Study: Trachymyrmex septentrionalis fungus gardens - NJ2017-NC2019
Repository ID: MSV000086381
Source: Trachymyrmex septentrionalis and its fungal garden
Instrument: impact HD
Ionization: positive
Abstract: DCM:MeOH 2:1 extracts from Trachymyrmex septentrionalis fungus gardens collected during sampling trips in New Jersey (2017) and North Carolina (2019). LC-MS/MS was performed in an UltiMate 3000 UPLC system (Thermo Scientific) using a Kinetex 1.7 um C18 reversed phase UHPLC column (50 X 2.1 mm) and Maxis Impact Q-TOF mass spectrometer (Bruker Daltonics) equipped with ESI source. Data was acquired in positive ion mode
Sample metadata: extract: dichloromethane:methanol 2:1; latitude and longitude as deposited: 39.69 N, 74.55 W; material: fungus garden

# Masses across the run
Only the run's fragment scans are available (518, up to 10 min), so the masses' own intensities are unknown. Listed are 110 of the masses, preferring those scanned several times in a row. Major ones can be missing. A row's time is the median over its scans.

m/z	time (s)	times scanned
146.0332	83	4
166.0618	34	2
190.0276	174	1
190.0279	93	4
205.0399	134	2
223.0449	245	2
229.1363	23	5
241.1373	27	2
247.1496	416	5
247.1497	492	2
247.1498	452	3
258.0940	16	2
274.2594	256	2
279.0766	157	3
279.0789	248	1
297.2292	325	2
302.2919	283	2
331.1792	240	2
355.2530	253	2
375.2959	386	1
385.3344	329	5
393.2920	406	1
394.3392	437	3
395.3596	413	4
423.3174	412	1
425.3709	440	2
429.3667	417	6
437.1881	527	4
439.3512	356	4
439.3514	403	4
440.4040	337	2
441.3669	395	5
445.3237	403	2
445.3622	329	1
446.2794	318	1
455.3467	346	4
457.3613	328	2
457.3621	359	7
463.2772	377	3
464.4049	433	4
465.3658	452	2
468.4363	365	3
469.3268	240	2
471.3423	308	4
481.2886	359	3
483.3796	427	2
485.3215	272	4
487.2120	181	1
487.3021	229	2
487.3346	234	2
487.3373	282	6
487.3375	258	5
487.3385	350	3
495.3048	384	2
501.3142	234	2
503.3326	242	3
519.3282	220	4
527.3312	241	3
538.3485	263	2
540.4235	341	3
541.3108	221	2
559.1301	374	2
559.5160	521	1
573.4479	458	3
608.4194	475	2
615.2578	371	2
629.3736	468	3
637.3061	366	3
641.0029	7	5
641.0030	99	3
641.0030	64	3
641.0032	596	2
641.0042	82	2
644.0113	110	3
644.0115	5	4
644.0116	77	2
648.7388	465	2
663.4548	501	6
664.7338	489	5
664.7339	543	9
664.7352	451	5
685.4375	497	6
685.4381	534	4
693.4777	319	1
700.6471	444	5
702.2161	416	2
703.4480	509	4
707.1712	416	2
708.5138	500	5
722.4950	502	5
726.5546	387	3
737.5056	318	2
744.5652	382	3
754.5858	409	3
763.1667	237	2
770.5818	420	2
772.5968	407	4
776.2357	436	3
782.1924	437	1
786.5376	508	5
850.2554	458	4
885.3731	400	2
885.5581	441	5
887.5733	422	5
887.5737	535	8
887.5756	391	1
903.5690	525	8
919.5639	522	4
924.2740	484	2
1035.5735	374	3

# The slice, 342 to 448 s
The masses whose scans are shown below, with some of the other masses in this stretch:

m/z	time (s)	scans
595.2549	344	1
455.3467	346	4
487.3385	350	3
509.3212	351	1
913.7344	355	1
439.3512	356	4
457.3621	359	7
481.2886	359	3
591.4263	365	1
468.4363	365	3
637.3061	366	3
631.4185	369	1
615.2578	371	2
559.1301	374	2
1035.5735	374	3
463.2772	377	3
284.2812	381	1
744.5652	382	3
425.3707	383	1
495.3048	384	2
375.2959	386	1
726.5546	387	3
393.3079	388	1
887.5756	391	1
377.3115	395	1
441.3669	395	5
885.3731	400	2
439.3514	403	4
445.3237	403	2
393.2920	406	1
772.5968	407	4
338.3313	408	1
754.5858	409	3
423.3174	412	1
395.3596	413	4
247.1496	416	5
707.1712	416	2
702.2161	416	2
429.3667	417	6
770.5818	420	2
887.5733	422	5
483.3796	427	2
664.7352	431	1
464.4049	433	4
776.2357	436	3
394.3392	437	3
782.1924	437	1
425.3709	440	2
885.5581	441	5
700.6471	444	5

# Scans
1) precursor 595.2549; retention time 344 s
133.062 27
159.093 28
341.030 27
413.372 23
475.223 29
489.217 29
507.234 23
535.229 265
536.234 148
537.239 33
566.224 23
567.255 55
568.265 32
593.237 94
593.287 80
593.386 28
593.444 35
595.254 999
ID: Tentative composition C31H40NaO10+. A better scan would help confirm this.

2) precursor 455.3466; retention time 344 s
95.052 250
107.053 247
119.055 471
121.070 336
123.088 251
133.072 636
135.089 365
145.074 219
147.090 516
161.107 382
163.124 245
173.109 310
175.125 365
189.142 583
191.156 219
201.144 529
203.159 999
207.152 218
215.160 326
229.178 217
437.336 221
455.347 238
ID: Precursor loses H2O to 437.336. Low-mass fragments fit 161.107 C10H13N2+.

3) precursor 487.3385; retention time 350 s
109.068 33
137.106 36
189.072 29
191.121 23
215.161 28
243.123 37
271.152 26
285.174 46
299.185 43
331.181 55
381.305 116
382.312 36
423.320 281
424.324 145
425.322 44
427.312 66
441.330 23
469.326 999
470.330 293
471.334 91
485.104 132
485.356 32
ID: Precursor loses H2O to 469.326. Formula candidates: C25H47N2O7+, score 0.81. The first would be C25H46N2O7 as [M+H]+. Assuming C25H47N2O7+: assigned product ions: 469.326 C25H45N2O6+, 299.185 C16H27O5+.

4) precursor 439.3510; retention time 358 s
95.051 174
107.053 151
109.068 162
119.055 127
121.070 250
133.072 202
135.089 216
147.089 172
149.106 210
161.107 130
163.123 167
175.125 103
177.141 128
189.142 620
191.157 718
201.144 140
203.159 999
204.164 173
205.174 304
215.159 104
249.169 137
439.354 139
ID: Low-mass fragments fit 163.123 C10H15N2+, 161.107 C10H13N2+.

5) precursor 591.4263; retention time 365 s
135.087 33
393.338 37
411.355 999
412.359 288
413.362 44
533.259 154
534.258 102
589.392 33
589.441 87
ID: Tentative composition C35H59O7+. A better scan would help confirm this. Much of the strong signal is not assigned to this ion.

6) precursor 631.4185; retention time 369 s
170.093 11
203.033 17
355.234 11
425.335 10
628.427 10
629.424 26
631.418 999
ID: Tentative composition C35H60NaO8+. A better scan would help confirm this.

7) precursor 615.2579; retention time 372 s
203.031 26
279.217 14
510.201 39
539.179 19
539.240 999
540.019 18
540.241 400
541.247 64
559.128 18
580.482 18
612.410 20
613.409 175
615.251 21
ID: Tentative composition C34H40NaO9+. Estimated probability 0.66.
Structure candidates for C34H40O9 [M+Na]+, most likely first: 0.17 COc1cc(CC2CC#CC3CCCC34CCC(C4)Oc3cc(cc(O)c3O)C3CC(OC(=O)CO)CC2O3)ccc1O (in silico) | 0.83 something else
Peaks: 539.240 C32H36NaO6+ (loss of C2H4O3) | 615.251 precursor

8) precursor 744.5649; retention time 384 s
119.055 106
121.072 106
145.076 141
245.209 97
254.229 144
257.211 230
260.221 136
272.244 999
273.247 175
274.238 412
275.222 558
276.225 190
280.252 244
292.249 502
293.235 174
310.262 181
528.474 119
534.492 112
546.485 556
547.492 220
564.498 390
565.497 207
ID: Tentative composition C41H78NO10+.

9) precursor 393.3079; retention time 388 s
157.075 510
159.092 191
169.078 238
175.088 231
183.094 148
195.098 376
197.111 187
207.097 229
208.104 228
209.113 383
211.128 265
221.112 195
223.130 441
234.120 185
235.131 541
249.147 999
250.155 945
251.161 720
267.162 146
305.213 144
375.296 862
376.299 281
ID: Precursor loses H2O to 375.296. Low-mass fragments fit 159.092 C10H11N2+. Often a marker: 159.092 (tryptophan immonium); isomers are possible.

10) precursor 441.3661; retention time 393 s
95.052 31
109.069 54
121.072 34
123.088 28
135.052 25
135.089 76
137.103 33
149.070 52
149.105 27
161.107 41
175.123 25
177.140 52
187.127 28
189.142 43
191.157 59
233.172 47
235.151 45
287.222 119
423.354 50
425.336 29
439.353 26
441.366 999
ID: Precursor loses H2O to 423.354. Low-mass fragments fit 161.107 C10H13N2+.

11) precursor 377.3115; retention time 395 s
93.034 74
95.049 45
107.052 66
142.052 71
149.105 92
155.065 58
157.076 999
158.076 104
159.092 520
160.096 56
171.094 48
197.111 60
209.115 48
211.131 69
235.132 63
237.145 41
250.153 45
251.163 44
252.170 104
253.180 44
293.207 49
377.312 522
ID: Low-mass fragments fit 159.092 C10H11N2+, 157.076 C10H9N2+. Often a marker: 159.092 (tryptophan immonium); isomers are possible.

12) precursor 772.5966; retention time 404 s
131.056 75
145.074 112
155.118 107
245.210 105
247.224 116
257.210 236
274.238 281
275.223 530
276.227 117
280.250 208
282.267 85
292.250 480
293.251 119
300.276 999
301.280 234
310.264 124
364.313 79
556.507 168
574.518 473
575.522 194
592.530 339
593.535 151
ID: Precursor loses C6H12O6 to 592.530. Low-mass fragments fit 155.118 C8H15N2O+.

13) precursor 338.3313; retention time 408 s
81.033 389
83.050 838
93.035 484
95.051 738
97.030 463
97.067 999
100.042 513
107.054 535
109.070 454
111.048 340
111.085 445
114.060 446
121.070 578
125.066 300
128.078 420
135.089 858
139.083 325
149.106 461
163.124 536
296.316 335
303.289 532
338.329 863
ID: Low-mass fragments fit 81.033 C5H5O+.

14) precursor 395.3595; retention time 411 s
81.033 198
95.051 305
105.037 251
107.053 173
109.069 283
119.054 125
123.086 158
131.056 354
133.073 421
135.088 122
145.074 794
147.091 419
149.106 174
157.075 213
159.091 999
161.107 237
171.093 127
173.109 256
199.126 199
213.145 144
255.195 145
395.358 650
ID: Low-mass fragments fit 161.107 C10H13N2+, 159.091 C10H11N2+. Often a marker: 159.091 (tryptophan immonium); isomers are possible.

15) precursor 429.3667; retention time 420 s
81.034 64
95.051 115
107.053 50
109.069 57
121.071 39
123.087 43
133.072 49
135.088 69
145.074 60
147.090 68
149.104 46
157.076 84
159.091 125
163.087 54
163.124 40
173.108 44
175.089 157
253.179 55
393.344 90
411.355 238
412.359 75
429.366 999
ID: Precursor loses H2O to 411.355, 2 H2O to 393.344. Low-mass fragments fit 159.091 C10H11N2+, 81.034 C5H5O+. Often a marker: 159.091 (tryptophan immonium); isomers are possible.

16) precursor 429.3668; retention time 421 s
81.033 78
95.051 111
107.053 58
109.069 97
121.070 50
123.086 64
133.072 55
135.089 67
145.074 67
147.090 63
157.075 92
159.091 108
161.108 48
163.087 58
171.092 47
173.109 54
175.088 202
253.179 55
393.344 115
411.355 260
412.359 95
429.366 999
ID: Precursor loses H2O to 411.355, 2 H2O to 393.344. Low-mass fragments fit 161.108 C10H13N2+, 81.033 C5H5O+.

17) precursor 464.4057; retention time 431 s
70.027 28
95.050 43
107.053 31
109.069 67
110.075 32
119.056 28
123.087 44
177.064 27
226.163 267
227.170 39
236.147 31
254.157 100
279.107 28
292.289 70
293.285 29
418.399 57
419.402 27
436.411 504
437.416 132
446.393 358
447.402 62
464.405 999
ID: Precursor loses CO to 436.411, CH2O2 to 418.399.

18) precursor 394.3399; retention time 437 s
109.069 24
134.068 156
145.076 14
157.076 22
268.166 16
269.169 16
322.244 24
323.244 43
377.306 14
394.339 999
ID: Low-mass fragments fit 157.076 C10H9N2+, 145.076 C9H9N2+.

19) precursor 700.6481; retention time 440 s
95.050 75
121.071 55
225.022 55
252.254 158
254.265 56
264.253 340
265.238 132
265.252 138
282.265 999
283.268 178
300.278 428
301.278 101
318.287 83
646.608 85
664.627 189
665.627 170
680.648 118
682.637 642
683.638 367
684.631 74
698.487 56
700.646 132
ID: Tentative composition C42H86NO6+. A better scan would help confirm this. Much of the strong signal is not assigned to this ion.

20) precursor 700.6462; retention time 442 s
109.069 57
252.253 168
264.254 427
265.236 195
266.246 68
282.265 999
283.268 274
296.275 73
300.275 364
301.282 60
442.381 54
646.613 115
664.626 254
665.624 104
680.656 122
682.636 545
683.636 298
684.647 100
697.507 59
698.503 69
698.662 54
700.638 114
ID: Tentative composition C42H86NO6+. A better scan would help confirm this. Much of the strong signal is not assigned to this ion.

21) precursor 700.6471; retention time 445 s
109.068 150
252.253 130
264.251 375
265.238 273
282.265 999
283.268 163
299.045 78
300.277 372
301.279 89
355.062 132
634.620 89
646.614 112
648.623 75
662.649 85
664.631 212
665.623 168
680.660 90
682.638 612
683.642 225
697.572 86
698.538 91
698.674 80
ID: Tentative composition C42H86NO6+. A better scan would help confirm this. Much of the strong signal is not assigned to this ion.

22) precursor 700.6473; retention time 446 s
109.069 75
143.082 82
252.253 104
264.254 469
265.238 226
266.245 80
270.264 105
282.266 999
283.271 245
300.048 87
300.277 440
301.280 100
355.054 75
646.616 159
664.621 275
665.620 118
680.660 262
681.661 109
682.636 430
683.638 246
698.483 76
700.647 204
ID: Tentative composition C42H86NO6+. A better scan would help confirm this. Much of the strong signal is not assigned to this ion.

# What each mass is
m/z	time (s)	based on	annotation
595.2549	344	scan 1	tentatively C31H40NaO10+
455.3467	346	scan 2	unknown
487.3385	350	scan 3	unknown
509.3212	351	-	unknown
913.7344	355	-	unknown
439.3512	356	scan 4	unknown
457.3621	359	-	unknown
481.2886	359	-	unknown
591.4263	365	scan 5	tentatively C35H59O7+ (the spectrum may be mixed)
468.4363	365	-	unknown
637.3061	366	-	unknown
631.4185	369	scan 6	tentatively C35H60NaO8+
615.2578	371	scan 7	tentatively C34H40NaO9+
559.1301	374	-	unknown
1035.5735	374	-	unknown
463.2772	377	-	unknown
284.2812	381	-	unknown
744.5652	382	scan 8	tentatively C41H78NO10+
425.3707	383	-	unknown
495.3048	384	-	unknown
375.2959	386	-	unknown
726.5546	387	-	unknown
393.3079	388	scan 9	unknown
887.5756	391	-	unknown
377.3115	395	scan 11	unknown
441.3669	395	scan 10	unknown
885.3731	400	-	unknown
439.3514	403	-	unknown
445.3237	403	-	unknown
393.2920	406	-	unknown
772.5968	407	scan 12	unknown
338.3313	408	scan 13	unknown
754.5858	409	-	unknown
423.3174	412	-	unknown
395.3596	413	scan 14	unknown
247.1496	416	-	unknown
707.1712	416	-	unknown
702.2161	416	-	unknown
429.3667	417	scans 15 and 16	unknown
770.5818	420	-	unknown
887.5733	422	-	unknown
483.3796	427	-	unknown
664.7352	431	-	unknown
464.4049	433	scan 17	unknown
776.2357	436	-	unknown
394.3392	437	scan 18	unknown
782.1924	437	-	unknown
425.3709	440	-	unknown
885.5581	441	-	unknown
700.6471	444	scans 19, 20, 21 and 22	tentatively C42H86NO6+ (the spectrum may be mixed)